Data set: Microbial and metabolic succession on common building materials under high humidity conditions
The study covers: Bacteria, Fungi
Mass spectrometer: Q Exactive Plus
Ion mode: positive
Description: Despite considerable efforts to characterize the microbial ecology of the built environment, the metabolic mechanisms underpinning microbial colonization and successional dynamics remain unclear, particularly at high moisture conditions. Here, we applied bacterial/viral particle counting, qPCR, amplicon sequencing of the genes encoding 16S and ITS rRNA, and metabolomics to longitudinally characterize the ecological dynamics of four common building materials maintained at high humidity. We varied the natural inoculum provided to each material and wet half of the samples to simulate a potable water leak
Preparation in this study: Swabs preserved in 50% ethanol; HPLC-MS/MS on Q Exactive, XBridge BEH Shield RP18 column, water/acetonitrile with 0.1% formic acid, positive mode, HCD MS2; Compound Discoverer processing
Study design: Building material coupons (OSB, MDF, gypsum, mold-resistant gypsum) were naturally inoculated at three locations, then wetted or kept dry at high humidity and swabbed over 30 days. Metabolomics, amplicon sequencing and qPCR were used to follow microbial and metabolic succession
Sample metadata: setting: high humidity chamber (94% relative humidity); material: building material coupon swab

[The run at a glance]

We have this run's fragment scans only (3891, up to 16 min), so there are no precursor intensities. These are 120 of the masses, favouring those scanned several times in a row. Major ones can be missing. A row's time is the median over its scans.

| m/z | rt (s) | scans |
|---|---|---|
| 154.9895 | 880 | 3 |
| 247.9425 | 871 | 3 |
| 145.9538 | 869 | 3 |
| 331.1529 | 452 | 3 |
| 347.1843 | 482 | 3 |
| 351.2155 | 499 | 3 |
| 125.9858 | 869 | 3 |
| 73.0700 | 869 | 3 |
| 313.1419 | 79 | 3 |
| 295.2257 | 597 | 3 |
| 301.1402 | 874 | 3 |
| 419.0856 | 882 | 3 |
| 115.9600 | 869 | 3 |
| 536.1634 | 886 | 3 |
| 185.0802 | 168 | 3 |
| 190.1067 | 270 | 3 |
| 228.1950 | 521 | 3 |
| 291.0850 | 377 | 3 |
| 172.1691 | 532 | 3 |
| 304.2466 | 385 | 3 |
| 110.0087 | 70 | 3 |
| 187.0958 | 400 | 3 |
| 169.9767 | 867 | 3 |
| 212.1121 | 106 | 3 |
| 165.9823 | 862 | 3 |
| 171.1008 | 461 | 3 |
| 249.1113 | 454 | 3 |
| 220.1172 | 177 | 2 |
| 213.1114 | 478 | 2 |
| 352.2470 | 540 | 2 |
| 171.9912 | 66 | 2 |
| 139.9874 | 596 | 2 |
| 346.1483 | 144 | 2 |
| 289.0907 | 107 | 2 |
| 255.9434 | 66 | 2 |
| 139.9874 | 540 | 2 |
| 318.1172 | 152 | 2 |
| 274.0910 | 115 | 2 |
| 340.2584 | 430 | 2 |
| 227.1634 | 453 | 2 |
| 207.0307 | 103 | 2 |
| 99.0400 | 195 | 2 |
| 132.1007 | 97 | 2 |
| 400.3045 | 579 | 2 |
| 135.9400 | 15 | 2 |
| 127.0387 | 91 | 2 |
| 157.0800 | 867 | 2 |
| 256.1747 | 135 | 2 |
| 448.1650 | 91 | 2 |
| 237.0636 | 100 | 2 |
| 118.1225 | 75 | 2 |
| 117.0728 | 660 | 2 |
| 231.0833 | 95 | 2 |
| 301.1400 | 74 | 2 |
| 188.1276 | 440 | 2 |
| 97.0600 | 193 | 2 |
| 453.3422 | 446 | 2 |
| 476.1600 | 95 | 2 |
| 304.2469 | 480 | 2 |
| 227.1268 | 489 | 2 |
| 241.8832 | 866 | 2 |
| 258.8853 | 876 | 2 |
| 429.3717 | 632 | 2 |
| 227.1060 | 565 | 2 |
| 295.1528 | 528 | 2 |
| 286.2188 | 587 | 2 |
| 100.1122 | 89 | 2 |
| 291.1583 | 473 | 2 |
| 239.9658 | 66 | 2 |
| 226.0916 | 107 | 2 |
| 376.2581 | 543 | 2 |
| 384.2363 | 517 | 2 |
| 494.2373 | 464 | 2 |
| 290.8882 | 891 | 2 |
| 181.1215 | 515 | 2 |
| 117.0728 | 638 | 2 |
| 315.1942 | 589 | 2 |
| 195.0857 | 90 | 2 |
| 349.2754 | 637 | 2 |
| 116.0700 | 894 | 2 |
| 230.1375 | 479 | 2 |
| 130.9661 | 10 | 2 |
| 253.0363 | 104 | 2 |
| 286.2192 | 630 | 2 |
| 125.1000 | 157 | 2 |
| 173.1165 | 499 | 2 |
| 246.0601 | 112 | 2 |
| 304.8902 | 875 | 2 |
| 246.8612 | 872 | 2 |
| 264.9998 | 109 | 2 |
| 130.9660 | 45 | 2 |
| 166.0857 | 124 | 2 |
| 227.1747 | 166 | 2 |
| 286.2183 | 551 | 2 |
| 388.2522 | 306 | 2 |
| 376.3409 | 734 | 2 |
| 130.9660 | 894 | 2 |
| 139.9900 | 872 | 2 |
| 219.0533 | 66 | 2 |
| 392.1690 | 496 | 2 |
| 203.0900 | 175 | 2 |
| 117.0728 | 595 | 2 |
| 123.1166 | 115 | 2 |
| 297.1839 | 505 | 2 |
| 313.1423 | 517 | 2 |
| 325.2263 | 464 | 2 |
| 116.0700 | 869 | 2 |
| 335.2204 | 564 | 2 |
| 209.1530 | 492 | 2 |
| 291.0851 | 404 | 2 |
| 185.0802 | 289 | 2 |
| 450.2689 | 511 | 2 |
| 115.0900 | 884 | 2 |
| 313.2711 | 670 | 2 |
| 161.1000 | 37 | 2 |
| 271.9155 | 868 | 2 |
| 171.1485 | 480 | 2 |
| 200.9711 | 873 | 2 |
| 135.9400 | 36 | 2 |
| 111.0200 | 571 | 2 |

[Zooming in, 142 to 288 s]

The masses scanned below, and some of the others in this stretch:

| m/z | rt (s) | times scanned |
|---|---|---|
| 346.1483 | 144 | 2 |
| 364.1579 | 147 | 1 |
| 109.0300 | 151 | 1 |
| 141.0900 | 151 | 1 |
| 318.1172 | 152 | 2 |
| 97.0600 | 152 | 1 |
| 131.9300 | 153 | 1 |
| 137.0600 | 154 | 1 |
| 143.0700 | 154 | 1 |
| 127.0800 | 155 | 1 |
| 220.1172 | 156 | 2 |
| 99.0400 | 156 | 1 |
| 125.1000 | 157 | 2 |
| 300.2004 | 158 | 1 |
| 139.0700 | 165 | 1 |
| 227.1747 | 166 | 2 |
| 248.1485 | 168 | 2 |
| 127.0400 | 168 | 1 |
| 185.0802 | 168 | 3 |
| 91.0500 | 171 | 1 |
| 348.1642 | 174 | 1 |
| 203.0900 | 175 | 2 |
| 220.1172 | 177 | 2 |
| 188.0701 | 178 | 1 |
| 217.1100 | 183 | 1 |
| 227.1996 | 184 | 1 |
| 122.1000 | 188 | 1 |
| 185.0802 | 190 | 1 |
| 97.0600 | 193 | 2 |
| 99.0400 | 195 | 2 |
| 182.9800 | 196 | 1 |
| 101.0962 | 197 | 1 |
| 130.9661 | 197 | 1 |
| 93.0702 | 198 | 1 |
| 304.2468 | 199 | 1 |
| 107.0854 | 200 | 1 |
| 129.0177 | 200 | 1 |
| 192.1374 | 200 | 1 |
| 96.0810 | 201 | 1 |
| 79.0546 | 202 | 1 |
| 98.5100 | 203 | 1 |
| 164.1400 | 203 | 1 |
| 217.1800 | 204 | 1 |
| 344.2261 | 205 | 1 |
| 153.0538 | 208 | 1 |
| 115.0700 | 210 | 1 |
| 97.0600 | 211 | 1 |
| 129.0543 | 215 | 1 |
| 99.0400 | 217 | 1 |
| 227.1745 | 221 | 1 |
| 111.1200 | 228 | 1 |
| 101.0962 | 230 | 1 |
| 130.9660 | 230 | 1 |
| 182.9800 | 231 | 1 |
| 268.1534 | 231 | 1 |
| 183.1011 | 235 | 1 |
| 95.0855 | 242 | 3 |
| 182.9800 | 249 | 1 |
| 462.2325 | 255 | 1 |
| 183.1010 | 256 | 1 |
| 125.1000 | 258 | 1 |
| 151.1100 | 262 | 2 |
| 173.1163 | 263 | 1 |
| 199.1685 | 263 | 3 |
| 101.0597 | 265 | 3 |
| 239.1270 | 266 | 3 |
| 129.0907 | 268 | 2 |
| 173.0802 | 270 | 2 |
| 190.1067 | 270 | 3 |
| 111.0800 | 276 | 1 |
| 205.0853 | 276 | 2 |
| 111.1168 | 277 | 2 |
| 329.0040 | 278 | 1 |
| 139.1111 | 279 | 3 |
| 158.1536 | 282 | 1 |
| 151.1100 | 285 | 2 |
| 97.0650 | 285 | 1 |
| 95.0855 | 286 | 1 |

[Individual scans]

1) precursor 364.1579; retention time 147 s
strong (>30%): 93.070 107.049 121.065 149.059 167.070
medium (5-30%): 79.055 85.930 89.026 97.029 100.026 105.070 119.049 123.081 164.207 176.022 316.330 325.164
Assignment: Tentatively aucubin, OCC1=CC(O)C2C=COC(OC3OC(CO)C(O)C(O)C3O)C12 or a related isomer (C15H22O9, [M+NH4]+). (p = 0.68). Likely class: Prenol lipids.
Peaks:
79.055 C6H7+
93.070 C7H9+
97.029 C5H5O2+
105.070 C8H9+
107.049 C7H7O+
119.049 C8H7O+
121.065 C8H9O+
123.081 C8H11O+
149.059 C9H9O2+
167.070 C9H11O3+

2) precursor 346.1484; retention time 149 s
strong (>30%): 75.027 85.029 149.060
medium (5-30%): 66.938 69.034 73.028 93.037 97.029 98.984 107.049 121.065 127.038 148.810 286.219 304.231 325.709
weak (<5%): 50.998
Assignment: C15H24NO8+; most likely C15H20O8 as [M+NH4]+. No structure assigned. (p = 0.88).
Peaks:
69.034 C4H5O+
73.028 C3H5O2+
85.029 C4H5O2+
97.029 C5H5O2+
107.049 C7H7O+
121.065 C8H9O+
127.038 C6H7O3+
149.060 C9H9O2+
Possible structures for C15H20O8 [M+NH4]+ (probability):
Dihydromelilotoside, O=C(O)CCc1ccccc1OC1OC(CO)C(O)C(O)C1O, p=10%
not listed, p=90%

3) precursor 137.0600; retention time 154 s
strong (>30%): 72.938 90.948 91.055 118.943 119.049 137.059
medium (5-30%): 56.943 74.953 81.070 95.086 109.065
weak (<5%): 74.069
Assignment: C8H9O2+; most likely C8H8O2 as [M+H]+. No structure assigned. Much of the strong signal is not assigned to this ion.

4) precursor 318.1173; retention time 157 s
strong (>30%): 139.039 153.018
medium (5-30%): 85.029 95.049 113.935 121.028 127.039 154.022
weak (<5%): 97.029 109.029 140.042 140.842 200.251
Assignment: Composition C13H20NO8+; not identified further. (p = 1.00).
Peaks:
85.029 C4H5O2+
95.049 C6H7O+
97.029 C5H5O2+
109.029 C6H5O2+
121.028 C7H5O2+
127.039 C6H7O3+
139.039 C7H7O3+
153.018 C7H5O4+

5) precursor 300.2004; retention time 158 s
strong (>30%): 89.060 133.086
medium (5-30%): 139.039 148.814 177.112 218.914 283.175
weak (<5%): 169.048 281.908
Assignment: Best structure, with high confidence: Hexaethylene glycol, OCCOCCOCCOCCOCCOCCO (C12H26O7, [M+NH4]+). (p = 0.91). Likely class: Organooxygen compounds.
Peaks:
89.060 C4H9O2+ (*CCOCCO)
133.086 C6H13O3+ (*CCOCCOCCO)
139.039 C7H7O3+
283.175 C12H27O7+
Possible structures for C12H26O7 [M+NH4]+ (probability):
Hexaethylene glycol, OCCOCCOCCOCCOCCOCCO, p=91%
not listed, p=9%

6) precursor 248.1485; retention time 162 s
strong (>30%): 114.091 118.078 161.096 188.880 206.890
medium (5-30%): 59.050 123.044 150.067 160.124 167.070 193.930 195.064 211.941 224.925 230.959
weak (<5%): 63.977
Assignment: Best ion formula, uncertain: C11H22NO5+. This scan alone may not settle the call.

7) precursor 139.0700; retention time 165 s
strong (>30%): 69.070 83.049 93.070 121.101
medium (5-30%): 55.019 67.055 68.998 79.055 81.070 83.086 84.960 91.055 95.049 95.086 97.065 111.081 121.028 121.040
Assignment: No annotation.

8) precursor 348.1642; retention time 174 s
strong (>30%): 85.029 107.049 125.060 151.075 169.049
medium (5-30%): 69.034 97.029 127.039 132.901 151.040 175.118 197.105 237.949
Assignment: C15H26NO8+; most likely C15H22O8 as [M+NH4]+. No structure assigned. (p = 0.94).
Peaks:
69.034 C4H5O+
85.029 C4H5O2+
97.029 C5H5O2+
107.049 C7H7O+
125.060 C7H9O2+
127.039 C6H7O3+
151.040 C8H7O3+
151.075 C9H11O2+
169.049 C8H9O4+

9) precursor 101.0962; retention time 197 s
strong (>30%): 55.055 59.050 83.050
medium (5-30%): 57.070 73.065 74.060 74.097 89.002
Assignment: C6H13O+; most likely C6H12O as [M+H]+. No structure assigned. (p = 0.96).
Peaks:
55.055 C4H7+
57.070 C4H9+
59.050 C3H7O+
73.065 C4H9O+
Possible structures for C6H12O [M+H]+ (probability):
3-Hexen-1-ol, CCC=CCCO, p=27%
1-hexen-3-ol, C=CC(O)CCC, p=7%
Methyl isobutyl ketone, CC(=O)CC(C)C, p=6%
3-Methyl-1-penten-3-ol, C=CC(C)(O)CC, p=5%
not listed, p=55%

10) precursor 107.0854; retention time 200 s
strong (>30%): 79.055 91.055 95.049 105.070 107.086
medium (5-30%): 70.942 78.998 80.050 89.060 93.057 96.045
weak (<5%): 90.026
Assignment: Best ion formula, uncertain: C8H11+. Possibly formed in the source. (p = 0.86).
Peaks:
79.055 C6H7+
91.055 C7H7+
107.086 C8H11+ precursor

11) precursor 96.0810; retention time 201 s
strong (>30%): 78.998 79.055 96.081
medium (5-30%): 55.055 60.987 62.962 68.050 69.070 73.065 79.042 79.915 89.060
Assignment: Composition C6H10N+; not identified further. This scan alone may not settle the call.

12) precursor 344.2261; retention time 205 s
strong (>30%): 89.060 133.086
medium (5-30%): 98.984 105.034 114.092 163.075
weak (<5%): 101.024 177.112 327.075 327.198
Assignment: [M+NH4]+ of C14H30O8: heptaethylene glycol, OCCOCCOCCOCCOCCOCCOCCO, or an isomer much like it. (p = 0.94). Likely class: Organooxygen compounds.
Peaks:
89.060 C4H9O2+
101.024 C4H5O3+
105.034 C7H5O+
133.086 C6H13O3+
163.075 C10H11O2+
177.112 C8H17O4+
Possible structures for C14H30O8 [M+NH4]+ (probability):
heptaethylene glycol, OCCOCCOCCOCCOCCOCCOCCO, p=46%
not listed, p=54%

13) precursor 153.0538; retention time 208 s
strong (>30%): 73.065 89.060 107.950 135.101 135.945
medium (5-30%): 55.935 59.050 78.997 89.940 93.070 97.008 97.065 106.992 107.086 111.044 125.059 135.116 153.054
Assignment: Mass differences fit CO to 125.059, C2H2O to 111.044. Small ions: 111.044 C6H7O2+, 97.065 C6H9O+, 93.070 C7H9+, 89.060 C4H9O2+, 73.065 C4H9O+, 59.050 C3H7O+. Possible markers: 89.060 (polyethylene glycol unit).

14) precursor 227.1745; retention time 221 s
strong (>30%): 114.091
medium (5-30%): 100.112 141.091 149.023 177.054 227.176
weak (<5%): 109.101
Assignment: Composition C12H23N2O2+; not identified further. (p = 0.98).
Peaks:
100.112 C6H14N+
109.101 C8H13+
114.091 C6H12NO+
141.091 C8H13O2+
227.176 C12H23N2O2+ precursor

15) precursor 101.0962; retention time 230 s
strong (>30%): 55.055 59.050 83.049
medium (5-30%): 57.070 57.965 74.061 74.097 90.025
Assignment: C6H13O+; most likely C6H12O as [M+H]+. No structure assigned. (p = 0.97).
Peaks:
55.055 C4H7+
57.070 C4H9+
59.050 C3H7O+
Possible structures for C6H12O [M+H]+ (probability):
3-Hexen-1-ol, CCC=CCCO, p=27%
1-hexen-3-ol, C=CC(O)CCC, p=7%
Methyl isobutyl ketone, CC(=O)CC(C)C, p=6%
3-Methyl-1-penten-3-ol, C=CC(C)(O)CC, p=5%
not listed, p=55%

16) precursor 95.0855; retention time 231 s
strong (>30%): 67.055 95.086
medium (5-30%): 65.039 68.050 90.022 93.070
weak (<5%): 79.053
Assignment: Composition C7H11+; not identified further. (p = 0.90).
Peaks:
65.039 C5H5+
67.055 C5H7+
79.053 C6H7+
95.086 C7H11+ precursor

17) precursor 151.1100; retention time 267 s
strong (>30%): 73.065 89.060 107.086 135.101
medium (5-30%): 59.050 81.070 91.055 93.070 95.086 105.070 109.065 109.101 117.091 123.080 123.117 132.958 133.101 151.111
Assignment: Composition C10H15O+; not identified further. (p = 0.92).
Peaks:
59.050 C3H7O+
73.065 C4H9O+
81.070 C6H9+
91.055 C7H7+
93.070 C7H9+
95.086 C7H11+
105.070 C8H9+
107.086 C8H11+
109.065 C7H9O+
109.101 C8H13+
123.080 C8H11O+
123.117 C9H15+
133.101 C10H13+
151.111 C10H15O+ precursor

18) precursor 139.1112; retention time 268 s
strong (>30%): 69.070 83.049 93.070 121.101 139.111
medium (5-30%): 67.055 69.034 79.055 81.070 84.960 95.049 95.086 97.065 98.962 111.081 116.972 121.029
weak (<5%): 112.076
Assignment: Composition C9H15O+; not identified further. (p = 1.00).
Peaks:
67.055 C5H7+
69.034 C4H5O+
69.070 C5H9+
79.055 C6H7+
81.070 C6H9+
83.049 C5H7O+
93.070 C7H9+
95.049 C6H7O+
95.086 C7H11+
97.065 C6H9O+
111.081 C7H11O+
121.101 C9H13+
139.111 C9H15O+ precursor

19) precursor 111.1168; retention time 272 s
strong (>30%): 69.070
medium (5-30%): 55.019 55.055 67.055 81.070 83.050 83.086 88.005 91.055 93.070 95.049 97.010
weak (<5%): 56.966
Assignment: Composition C8H15+; not identified further. (p = 1.00).
Peaks:
55.055 C4H7+
67.055 C5H7+
69.070 C5H9+
81.070 C6H9+
83.086 C6H11+

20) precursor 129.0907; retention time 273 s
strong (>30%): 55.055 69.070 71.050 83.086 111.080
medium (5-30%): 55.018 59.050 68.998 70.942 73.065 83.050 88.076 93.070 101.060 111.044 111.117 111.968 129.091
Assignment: C7H13O2+; most likely C7H12O2 as [M+H]+. No structure assigned. (p = 0.92).
Peaks:
55.018 C3H3O+
55.055 C4H7+
59.050 C3H7O+
69.070 C5H9+
71.050 C4H7O+
73.065 C4H9O+
83.050 C5H7O+
83.086 C6H11+
93.070 C7H9+
101.060 C5H9O2+
111.080 C7H11O+
129.091 C7H13O2+ precursor

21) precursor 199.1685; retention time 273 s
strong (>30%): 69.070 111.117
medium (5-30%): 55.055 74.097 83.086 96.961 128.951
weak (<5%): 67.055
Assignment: C12H23O2+; most likely C12H22O2 as [M+H]+. No structure assigned. (p = 0.90).
Peaks:
55.055 C4H7+
67.055 C5H7+
69.070 C5H9+
83.086 C6H11+
111.117 C8H15+

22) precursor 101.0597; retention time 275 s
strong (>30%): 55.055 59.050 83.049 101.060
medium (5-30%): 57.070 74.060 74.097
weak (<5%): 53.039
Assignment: Composition C5H9O2+; not identified further. Possibly formed in the source. (p = 1.00).
Peaks:
53.039 C4H5+
55.055 C4H7+
57.070 C4H9+
59.050 C3H7O+
83.049 C5H7O+
101.060 C5H9O2+ precursor

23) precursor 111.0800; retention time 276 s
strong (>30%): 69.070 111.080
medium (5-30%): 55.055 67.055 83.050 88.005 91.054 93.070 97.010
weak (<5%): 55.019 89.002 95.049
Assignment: Composition C7H11O+; not identified further. (p = 0.99).
Peaks:
55.019 C3H3O+
55.055 C4H7+
67.055 C5H7+
69.070 C5H9+
83.050 C5H7O+
93.070 C7H9+
95.049 C6H7O+
111.080 C7H11O+ precursor

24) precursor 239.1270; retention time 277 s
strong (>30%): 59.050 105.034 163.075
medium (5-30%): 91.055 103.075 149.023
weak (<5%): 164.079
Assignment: C13H19O4+; most likely C13H18O4 as [M+H]+. No structure assigned. (p = 0.99).
Peaks:
59.050 C3H7O+
91.055 C7H7+
103.075 C5H11O2+
105.034 C7H5O+
163.075 C10H11O2+
Possible structures for C13H18O4 [M+H]+ (probability):
2-[2-(2-methoxyethoxy)ethoxy]-1-phenylethanone, COCCOCCOCC(=O)c1ccccc1, p=14%
1-(2-hydroxypropoxy)propan-2-yl benzoate, CC(O)COCC(C)OC(=O)c1ccccc1, p=9%
not listed, p=77%

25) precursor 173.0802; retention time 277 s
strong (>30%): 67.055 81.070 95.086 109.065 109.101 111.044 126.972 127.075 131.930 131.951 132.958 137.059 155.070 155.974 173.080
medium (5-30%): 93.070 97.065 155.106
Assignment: Composition C8H13O4+; not identified further. (p = 0.99).
Peaks:
67.055 C5H7+
81.070 C6H9+
93.070 C7H9+
95.086 C7H11+
97.065 C6H9O+
109.065 C7H9O+
111.044 C6H7O2+
127.075 C7H11O2+
137.059 C8H9O2+
155.070 C8H11O3+
173.080 C8H13O4+ precursor

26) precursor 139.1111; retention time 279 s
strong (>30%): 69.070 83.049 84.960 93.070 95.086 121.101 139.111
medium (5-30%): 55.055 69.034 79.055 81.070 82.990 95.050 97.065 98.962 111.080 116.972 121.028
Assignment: Composition C9H15O+; not identified further. (p = 1.00).
Peaks:
55.055 C4H7+
69.034 C4H5O+
69.070 C5H9+
79.055 C6H7+
81.070 C6H9+
83.049 C5H7O+
93.070 C7H9+
95.050 C6H7O+
95.086 C7H11+
97.065 C6H9O+
111.080 C7H11O+
121.101 C9H13+
139.111 C9H15O+ precursor

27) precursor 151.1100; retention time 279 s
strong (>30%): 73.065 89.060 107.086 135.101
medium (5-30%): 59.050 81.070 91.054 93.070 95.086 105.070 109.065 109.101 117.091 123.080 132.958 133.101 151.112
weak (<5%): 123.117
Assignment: Composition C10H15O+; not identified further. (p = 0.92).
Peaks:
59.050 C3H7O+
73.065 C4H9O+
81.070 C6H9+
91.054 C7H7+
93.070 C7H9+
95.086 C7H11+
105.070 C8H9+
107.086 C8H11+
109.065 C7H9O+
109.101 C8H13+
123.080 C8H11O+
123.117 C9H15+
133.101 C10H13+
151.112 C10H15O+ precursor

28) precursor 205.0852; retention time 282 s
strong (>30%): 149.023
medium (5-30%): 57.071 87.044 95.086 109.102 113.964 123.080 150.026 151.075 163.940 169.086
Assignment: Composition C12H13O3+; not identified further. (p = 0.98).
Peaks:
57.071 C4H9+
87.044 C4H7O2+
123.080 C8H11O+
149.023 C8H5O3+
151.075 C9H11O2+
Possible structures for C12H14O4 [M+H-H2O]+ (probability):
Diethyl phthalate, CCOC(=O)c1ccccc1C(=O)OCC, p=26%
Monobutyl phthalate, CCCCOC(=O)c1ccccc1C(=O)O, p=10%
not listed, p=64%

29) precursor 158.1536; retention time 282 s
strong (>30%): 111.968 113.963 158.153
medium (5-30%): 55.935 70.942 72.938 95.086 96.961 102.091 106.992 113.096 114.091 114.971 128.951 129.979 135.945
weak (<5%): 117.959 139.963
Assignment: Best ion formula, uncertain: C9H20NO+.

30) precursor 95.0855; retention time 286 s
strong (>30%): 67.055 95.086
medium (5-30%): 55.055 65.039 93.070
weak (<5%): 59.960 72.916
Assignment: Composition C7H11+; not identified further. (p = 1.00).
Peaks:
55.055 C4H7+
65.039 C5H5+
67.055 C5H7+
95.086 C7H11+ precursor
Possible structures for C7H12O [M+H-H2O]+ (probability):
2E,4Z-Heptadien-1-ol, CCC=CC=CCO, p=13%
not listed, p=87%

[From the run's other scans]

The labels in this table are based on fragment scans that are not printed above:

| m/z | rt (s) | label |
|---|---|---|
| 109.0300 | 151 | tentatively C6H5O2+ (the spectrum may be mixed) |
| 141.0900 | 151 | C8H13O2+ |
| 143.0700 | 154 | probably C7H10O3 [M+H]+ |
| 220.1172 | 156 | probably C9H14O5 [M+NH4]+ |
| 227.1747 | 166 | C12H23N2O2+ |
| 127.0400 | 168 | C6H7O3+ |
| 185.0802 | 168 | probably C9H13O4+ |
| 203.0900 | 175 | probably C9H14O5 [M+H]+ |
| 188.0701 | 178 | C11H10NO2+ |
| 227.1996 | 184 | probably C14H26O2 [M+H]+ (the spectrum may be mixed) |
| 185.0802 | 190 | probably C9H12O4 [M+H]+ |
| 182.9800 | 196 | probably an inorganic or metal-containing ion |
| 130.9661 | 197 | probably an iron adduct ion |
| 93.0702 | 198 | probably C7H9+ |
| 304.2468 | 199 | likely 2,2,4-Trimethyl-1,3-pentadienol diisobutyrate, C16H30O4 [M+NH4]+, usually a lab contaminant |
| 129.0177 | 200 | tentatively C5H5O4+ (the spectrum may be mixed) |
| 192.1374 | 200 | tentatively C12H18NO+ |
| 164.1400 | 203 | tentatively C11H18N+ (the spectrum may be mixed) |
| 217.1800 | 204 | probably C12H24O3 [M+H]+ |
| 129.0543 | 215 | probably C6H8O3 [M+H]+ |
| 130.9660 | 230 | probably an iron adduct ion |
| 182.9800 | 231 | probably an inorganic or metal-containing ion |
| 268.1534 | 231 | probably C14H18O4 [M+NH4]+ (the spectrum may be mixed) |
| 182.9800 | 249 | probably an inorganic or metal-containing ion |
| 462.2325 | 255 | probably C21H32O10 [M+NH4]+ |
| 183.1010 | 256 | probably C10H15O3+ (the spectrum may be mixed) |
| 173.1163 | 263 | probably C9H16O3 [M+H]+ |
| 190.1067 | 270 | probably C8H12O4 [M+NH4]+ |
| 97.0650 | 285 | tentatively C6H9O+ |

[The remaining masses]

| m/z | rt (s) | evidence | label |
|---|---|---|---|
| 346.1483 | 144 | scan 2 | probably C15H20O8 [M+NH4]+ |
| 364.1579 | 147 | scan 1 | tentatively aucubin or an isomer, C15H22O9 [M+NH4]+ |
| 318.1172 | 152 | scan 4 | C13H20NO8+ |
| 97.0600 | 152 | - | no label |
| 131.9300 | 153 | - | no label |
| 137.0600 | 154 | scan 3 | probably C8H8O2 [M+H]+ (the spectrum may be mixed) |
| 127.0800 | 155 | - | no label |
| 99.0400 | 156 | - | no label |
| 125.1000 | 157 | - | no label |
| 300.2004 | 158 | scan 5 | Hexaethylene glycol, C12H26O7 [M+NH4]+, usually a lab contaminant |
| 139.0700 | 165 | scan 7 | no label |
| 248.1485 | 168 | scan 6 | tentatively C11H22NO5+ |
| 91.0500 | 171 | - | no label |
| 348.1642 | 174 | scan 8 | probably C15H22O8 [M+NH4]+ |
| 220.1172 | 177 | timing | probably [M+NH4]+ of the molecule that gives 203.0900 (C9H14O5) |
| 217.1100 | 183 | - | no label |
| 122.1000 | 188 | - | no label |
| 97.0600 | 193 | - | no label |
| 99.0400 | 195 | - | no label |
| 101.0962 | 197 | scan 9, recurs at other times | probably C6H12O [M+H]+ (perhaps background, or a peak's tail) |
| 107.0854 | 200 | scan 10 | tentatively C8H11+ |
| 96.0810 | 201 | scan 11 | probably C6H10N+ |
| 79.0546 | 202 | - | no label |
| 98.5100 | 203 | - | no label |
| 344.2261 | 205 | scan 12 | heptaethylene glycol or an isomer, C14H30O8 [M+NH4]+, usually a lab contaminant |
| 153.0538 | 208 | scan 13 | no label |
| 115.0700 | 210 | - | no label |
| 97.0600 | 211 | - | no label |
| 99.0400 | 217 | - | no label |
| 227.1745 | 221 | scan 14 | C12H23N2O2+ |
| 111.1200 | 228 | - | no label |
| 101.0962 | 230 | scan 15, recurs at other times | probably C6H12O [M+H]+ (perhaps background, or a peak's tail) |
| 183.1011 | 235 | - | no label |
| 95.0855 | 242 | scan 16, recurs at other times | C7H11+ (perhaps background, or a peak's tail) |
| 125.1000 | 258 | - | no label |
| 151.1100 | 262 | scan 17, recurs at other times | C10H15O+ (perhaps background, or a peak's tail) |
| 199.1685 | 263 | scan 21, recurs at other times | probably C12H22O2 [M+H]+ (perhaps background, or a peak's tail) |
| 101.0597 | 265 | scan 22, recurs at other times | C5H9O2+ (perhaps background, or a peak's tail) |
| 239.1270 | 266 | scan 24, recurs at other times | probably C13H18O4 [M+H]+ (perhaps background, or a peak's tail) |
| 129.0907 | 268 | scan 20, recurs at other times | probably C7H12O2 [M+H]+ (perhaps background, or a peak's tail) |
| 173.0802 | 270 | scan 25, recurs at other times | C8H13O4+ (perhaps background, or a peak's tail) |
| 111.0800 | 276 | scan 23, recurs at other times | C7H11O+ (perhaps background, or a peak's tail) |
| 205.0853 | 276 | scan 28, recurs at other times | C12H13O3+ (perhaps background, or a peak's tail) |
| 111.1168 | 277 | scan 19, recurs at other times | C8H15+ (perhaps background, or a peak's tail) |
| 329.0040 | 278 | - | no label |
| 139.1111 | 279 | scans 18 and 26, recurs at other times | C9H15O+ (perhaps background, or a peak's tail) |
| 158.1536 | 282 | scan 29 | tentatively C9H20NO+ |
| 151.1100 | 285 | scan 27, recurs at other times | C10H15O+ (perhaps background, or a peak's tail) |
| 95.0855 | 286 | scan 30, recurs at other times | C7H11+ (perhaps background, or a peak's tail) |

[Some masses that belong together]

- At 175 s, 2 masses probably come from one molecule, C9H14O5: 203.0900 [M+H]+ and 220.1172 [M+NH4]+.